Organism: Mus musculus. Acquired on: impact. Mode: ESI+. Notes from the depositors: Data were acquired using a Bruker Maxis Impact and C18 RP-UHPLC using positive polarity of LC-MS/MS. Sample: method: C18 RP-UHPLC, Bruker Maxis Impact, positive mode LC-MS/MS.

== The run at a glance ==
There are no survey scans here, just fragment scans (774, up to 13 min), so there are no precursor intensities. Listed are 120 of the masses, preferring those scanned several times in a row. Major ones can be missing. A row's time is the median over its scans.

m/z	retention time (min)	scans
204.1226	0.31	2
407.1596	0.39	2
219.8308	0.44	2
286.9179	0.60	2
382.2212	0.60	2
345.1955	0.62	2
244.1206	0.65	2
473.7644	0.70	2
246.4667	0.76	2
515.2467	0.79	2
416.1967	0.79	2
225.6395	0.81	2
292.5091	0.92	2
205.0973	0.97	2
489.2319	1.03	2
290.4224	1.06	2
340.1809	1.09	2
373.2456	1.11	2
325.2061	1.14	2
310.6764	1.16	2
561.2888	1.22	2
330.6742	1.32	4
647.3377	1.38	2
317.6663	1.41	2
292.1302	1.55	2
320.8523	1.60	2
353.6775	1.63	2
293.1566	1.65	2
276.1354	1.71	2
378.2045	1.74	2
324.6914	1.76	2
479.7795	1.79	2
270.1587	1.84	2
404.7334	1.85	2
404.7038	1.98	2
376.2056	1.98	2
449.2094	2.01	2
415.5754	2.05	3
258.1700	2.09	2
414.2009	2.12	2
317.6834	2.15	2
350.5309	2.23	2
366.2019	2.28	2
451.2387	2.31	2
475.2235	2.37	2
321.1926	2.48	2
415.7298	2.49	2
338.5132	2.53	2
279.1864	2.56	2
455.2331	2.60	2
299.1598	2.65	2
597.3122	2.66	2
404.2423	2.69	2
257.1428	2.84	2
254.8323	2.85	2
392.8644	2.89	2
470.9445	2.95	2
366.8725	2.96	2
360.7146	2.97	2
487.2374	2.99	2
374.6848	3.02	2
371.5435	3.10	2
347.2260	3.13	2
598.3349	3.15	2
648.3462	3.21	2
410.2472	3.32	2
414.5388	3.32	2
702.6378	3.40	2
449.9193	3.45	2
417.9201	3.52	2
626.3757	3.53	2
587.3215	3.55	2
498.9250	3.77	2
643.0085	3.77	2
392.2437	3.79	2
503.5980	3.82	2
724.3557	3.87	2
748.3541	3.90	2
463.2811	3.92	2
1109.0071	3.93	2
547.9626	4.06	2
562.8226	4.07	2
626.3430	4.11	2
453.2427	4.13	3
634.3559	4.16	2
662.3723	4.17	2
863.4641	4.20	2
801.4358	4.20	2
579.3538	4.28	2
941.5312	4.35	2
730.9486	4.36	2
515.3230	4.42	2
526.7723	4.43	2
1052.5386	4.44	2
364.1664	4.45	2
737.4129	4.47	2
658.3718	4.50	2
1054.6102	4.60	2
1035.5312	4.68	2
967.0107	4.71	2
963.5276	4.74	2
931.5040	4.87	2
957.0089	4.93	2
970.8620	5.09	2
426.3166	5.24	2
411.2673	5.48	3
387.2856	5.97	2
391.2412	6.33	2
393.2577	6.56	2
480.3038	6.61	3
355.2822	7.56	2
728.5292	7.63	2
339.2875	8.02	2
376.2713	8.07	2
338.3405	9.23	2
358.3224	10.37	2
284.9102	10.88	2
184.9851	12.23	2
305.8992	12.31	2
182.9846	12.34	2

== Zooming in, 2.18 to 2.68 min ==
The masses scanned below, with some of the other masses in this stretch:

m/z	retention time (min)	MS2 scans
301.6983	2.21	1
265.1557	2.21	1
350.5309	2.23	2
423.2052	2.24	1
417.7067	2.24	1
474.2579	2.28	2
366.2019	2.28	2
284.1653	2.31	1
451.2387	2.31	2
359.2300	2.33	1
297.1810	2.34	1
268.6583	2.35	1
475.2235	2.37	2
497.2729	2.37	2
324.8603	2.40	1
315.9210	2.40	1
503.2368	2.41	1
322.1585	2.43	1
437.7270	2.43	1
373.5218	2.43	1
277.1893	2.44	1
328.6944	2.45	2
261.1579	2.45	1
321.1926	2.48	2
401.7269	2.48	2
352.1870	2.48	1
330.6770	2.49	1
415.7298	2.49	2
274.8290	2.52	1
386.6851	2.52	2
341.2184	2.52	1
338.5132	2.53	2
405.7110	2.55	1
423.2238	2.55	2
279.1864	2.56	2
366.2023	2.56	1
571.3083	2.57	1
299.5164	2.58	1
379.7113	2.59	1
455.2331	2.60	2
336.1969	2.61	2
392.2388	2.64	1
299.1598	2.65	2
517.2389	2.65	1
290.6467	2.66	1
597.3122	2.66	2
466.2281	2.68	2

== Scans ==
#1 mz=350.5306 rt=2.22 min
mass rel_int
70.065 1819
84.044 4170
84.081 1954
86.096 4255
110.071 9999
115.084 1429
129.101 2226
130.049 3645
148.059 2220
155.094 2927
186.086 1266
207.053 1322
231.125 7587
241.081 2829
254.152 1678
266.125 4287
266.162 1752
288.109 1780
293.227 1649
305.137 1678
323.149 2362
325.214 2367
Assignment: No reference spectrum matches. No confident formula. Fragments with one fitting formula: 115.084 C5H11N2O+, 86.096 C5H12N+, 84.081 C5H10N+, 70.065 C4H8N+.

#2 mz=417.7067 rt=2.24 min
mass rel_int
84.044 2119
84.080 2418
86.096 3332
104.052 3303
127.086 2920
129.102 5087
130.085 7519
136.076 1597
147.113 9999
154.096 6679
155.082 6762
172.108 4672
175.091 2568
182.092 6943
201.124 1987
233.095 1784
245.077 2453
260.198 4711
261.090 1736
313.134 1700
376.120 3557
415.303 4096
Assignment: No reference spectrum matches. No confident formula. Fragments with one fitting formula: 86.096 C5H12N+, 84.080 C5H10N+.

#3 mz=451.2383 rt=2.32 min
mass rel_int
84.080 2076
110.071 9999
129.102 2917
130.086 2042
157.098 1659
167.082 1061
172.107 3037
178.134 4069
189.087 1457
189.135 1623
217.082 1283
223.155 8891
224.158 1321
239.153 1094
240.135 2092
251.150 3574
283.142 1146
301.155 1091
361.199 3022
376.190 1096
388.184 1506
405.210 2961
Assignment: Probably not a sample metabolite as such: calcium adduct ion, CaC17H39N4O7+.

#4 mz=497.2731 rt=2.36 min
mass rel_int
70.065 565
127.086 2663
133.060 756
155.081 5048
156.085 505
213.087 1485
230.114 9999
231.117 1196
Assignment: Tentatively CCC(C)C(NC(=O)C1CCCN1C(=O)CN)C(=O)N1CCCC1C(=O)NC(CC(N)=O)C(=O)O or a related isomer (C22H36N6O7, [M+H]+). Likely class: Polypeptides.
Peaks: 70.065: C4H8N+; 127.086: C6H11N2O+; 133.060: C4H9N2O3+; 155.081: C7H11N2O2+

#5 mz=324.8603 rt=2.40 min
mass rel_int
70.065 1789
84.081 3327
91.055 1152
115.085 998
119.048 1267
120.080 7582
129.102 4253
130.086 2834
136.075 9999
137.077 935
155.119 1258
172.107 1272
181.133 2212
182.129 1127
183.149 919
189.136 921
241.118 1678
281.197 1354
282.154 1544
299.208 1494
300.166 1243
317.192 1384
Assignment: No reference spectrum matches. No confident formula. Fragments with one fitting formula: 115.085 C5H11N2O+, 84.081 C5H10N+, 70.065 C4H8N+.

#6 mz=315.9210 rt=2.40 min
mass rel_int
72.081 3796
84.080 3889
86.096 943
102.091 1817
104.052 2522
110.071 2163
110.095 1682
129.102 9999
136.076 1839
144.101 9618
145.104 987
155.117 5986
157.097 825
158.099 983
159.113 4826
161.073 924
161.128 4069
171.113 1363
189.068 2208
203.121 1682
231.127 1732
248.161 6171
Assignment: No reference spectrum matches. No confident formula. Fragments with one fitting formula: 86.096 C5H12N+, 84.080 C5H10N+, 72.081 C4H10N+.

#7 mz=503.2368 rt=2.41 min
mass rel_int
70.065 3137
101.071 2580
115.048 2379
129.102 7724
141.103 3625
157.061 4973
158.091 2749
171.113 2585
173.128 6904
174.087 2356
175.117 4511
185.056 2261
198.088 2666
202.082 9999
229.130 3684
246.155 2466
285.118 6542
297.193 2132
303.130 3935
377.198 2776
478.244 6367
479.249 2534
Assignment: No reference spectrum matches. No confident formula. Fragments with one fitting formula: 101.071 C4H9N2O+, 70.065 C4H8N+.

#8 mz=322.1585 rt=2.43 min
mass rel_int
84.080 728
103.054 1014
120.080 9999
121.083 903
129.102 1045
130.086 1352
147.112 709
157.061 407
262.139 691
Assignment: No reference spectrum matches. Candidate ion formulas, none certain: C12H24N3O7+, score 0.22. Fragments with one fitting formula: 84.080 C5H10N+.

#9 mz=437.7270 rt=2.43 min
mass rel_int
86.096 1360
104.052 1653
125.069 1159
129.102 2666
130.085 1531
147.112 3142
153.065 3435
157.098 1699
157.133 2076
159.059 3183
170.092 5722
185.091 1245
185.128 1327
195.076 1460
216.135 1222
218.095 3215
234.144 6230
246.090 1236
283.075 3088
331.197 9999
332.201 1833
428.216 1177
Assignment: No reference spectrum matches. No confident formula. Fragments with one fitting formula: 86.096 C5H12N+.

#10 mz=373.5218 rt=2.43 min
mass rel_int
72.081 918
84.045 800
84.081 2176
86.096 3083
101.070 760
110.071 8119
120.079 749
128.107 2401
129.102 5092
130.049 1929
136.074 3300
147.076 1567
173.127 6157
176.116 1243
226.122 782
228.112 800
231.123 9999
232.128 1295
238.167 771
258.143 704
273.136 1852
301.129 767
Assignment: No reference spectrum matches. No confident formula. Fragments with one fitting formula: 101.070 C4H9N2O+, 86.096 C5H12N+, 84.081 C5H10N+, 84.045 C4H6NO+, 72.081 C4H10N+.

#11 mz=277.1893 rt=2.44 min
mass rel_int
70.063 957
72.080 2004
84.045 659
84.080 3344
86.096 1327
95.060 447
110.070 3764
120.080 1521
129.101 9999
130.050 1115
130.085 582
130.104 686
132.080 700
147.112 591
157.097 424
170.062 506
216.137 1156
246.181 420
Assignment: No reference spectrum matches. Candidate ion formulas, none certain: C16H25N2O2+, score 0.37. Fragments with one fitting formula: 86.096 C5H12N+, 84.080 C5H10N+, 84.045 C4H6NO+, 72.080 C4H10N+, 70.063 C4H8N+.

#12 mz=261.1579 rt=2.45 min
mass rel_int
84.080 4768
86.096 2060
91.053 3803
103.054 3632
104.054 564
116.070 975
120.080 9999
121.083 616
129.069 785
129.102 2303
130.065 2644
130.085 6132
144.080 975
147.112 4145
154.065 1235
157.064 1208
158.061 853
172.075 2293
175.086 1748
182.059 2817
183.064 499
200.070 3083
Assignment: Ion formula probably C15H21N2O2+.
Peaks: 84.080: C5H10N+; 86.096: C5H12N+; 91.053: C7H7+; 103.054: C8H7+; 116.070: C5H10NO2+; 129.069: C10H9+; 130.065: C9H8N+; 130.085: C6H12NO2+; 144.080: C10H10N+; 147.112: C6H15N2O2+; 157.064: C11H9O+; 172.075: C11H10NO+ (C4H11NO lost); 175.086: C10H11N2O+ (C5H10O lost)

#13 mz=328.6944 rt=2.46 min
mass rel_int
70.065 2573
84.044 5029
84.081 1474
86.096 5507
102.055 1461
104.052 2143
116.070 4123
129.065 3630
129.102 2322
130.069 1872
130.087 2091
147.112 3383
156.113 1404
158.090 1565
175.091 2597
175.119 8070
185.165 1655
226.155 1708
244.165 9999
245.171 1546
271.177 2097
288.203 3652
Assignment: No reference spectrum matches. No confident formula. Fragments with one fitting formula: 116.070 C5H10NO2+, 102.055 C4H8NO2+, 86.096 C5H12N+, 84.081 C5H10N+, 84.044 C4H6NO+, 70.065 C4H8N+.

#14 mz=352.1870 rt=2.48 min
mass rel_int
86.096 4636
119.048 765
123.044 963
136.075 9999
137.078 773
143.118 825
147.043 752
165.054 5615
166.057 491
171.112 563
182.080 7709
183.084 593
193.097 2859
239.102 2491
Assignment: C17H26N3O5+; most likely C17H25N3O5 as [M+H]+. No structure assigned. This scan alone may not settle the call.
Peaks: 86.096: C5H12N+; 119.048: C8H7O+; 123.044: C7H7O2+; 136.075: C8H10NO+; 143.118: C7H15N2O+; 147.043: C9H7O2+; 165.054: C9H9O3+; 171.112: C8H15N2O2+; 182.080: C9H12NO3+; 193.097: C10H13N2O2+
Possible structures for C17H25N3O5 [M+H]+ (probability): 41% Leu-Gly-Tyr, CC(C)CC(N)C(=O)NCC(=O)NC(Cc1ccc(O)cc1)C(=O)O; 6% Ile-Gly-Tyr, CCC(C)C(N)C(=O)NCC(=O)NC(Cc1ccc(O)cc1)C(=O)O; 4% Gly-Leu-Tyr, CC(C)CC(NC(=O)CN)C(=O)NC(Cc1ccc(O)cc1)C(=O)O; 49% other

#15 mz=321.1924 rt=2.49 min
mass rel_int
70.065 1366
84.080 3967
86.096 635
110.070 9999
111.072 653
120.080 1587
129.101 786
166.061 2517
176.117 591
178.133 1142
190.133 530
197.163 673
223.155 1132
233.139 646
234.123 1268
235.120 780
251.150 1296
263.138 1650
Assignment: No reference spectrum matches. No confident formula. Fragments with one fitting formula: 86.096 C5H12N+, 84.080 C5H10N+, 70.065 C4H8N+.

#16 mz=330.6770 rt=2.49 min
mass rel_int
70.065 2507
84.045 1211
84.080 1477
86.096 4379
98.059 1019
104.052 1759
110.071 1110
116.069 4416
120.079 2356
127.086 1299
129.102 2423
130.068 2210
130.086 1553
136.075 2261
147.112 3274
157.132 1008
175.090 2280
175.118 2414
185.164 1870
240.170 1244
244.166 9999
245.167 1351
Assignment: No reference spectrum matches. No confident formula. Fragments with one fitting formula: 116.069 C5H10NO2+, 86.096 C5H12N+, 84.080 C5H10N+, 84.045 C4H6NO+, 70.065 C4H8N+.

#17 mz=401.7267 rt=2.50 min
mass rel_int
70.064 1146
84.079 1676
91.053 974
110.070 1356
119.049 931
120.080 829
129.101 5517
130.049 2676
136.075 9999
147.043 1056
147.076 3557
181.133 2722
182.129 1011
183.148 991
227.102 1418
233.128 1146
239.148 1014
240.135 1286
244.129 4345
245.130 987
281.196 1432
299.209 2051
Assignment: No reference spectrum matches. No confident formula. Fragments with one fitting formula: 84.079 C5H10N+, 70.064 C4H8N+.

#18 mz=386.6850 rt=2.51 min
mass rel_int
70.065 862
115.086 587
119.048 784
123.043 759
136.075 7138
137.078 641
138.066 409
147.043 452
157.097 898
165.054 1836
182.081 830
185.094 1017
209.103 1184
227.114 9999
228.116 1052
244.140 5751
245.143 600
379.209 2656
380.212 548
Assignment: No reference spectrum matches. No confident formula. Fragments with one fitting formula: 115.086 C5H11N2O+, 70.065 C4H8N+.

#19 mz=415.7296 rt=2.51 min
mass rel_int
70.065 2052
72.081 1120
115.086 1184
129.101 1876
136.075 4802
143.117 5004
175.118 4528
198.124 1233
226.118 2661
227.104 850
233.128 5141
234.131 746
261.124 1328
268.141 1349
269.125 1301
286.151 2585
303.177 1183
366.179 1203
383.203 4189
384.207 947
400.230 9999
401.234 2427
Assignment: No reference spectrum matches. No confident formula. Fragments with one fitting formula: 115.086 C5H11N2O+, 72.081 C4H10N+, 70.065 C4H8N+.

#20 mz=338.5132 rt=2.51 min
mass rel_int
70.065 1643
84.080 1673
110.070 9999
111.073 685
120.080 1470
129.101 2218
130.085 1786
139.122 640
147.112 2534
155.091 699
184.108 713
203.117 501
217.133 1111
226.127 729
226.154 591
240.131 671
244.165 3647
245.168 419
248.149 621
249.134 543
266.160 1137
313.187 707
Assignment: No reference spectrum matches. No confident formula. Fragments with one fitting formula: 84.080 C5H10N+, 70.065 C4H8N+.

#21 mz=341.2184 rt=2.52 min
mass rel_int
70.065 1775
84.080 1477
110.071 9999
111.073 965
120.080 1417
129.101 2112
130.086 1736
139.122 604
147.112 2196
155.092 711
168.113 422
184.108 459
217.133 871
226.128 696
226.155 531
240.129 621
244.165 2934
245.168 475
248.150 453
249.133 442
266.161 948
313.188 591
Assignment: Tentatively prolylprolyllysine, NCCCCC(NC(=O)C1CCCN1C(=O)C1CCCN1)C(=O)O or a related isomer (C16H28N4O4, [M+H]+).
Peaks: 70.065: C4H8N+; 84.080: C5H10N+; 110.071: C5H8N3+; 130.086: C6H12NO2+; 139.122: C8H15N2+; 147.112: C6H15N2O2+; 155.092: C6H11N4O+; 168.113: C8H14N3O+; 217.133: C13H17N2O+; 226.155: C11H20N3O2+; 240.129: C11H18N3O3+
Possible structures for C16H28N4O4 [M+H]+ (probability): 20% prolylprolyllysine, NCCCCC(NC(=O)C1CCCN1C(=O)C1CCCN1)C(=O)O; 80% other

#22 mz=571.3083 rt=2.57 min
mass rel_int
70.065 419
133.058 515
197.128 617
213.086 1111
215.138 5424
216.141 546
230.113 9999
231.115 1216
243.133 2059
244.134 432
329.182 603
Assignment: C25H43N6O9+; most likely C25H42N6O9 as [M+H]+. No structure assigned. Likely class: Polypeptides.
Peaks: 70.065: C4H8N+
Possible structures for C25H42N6O9 [M+H]+ (probability): 49% CCC(C)C(NC(=O)C(N)CCC(=O)O)C(=O)NC(C(=O)N1CCCC1C(=O)NC(CC(N)=O)C(=O)O)C(C)C; 51% other

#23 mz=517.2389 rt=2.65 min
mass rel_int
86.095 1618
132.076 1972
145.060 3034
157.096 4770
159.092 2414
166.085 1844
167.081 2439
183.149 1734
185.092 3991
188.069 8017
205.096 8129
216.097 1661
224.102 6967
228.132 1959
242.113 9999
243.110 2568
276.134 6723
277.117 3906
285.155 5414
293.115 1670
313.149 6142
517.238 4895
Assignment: C24H33N6O7+; most likely C24H32N6O7 as [M+H]+. No structure assigned. Likely class: Polypeptides.
Peaks: 86.095: C5H12N+; 132.076: C4H10N3O2+; 145.060: C5H9N2O3+; 157.096: C7H13N2O2+; 159.092: C10H11N2+; 166.085: C9H12NO2+; 167.081: C8H11N2O2+; 183.149: C10H19N2O+; 185.092: C8H13N2O3+; 188.069: C11H10NO2+; 205.096: C11H13N2O2+; 216.097: C8H14N3O4+; 228.132: C10H18N3O3+; 243.110: C14H15N2O2+; 517.238: C24H33N6O7+ precursor
Possible structures for C24H32N6O7 [M+H]+ (probability): 23% CC(NC(=O)CNC(=O)C(CO)NC(=O)C1CCCN1)C(=O)NC(Cc1c[nH]c2ccccc12)C(=O)O (in silico); 77% other

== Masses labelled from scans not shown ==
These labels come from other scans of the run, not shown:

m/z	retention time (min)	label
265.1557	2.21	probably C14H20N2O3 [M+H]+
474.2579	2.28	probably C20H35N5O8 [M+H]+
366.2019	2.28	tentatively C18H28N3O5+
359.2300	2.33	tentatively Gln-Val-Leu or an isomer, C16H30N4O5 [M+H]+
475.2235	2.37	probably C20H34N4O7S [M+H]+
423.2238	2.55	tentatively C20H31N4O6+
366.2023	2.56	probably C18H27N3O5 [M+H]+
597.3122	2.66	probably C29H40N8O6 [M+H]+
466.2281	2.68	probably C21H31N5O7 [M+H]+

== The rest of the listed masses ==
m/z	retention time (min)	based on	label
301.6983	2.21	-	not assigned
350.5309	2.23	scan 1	not assigned
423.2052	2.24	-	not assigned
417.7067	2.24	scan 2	not assigned
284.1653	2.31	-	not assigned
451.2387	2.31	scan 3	probably a calcium adduct ion
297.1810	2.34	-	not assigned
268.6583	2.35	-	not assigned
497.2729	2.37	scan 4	tentatively CCC(C)C(NC(=O)C1CCCN1C(=O)CN)C(=O)N1CCCC1C(=O)NC(CC(N)=O)C(=O)O or an isomer, C22H36N6O7 [M+H]+
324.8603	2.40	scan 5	not assigned
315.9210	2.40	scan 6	not assigned
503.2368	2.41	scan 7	not assigned
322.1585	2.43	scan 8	not assigned
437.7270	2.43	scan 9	not assigned
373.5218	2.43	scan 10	not assigned
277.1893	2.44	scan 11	not assigned
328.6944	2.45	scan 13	not assigned
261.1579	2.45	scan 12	tentatively C15H21N2O2+
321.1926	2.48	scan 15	not assigned
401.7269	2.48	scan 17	not assigned
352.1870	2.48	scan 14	probably C17H25N3O5 [M+H]+
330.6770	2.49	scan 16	not assigned
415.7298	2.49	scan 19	not assigned
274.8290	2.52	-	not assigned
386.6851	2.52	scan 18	not assigned
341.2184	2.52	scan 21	tentatively prolylprolyllysine or an isomer, C16H28N4O4 [M+H]+
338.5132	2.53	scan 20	not assigned
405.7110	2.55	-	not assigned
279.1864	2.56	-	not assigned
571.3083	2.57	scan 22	probably C25H42N6O9 [M+H]+
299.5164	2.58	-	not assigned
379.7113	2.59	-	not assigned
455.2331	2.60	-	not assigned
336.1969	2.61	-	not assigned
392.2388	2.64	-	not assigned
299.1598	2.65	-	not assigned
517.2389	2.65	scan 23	probably C24H32N6O7 [M+H]+
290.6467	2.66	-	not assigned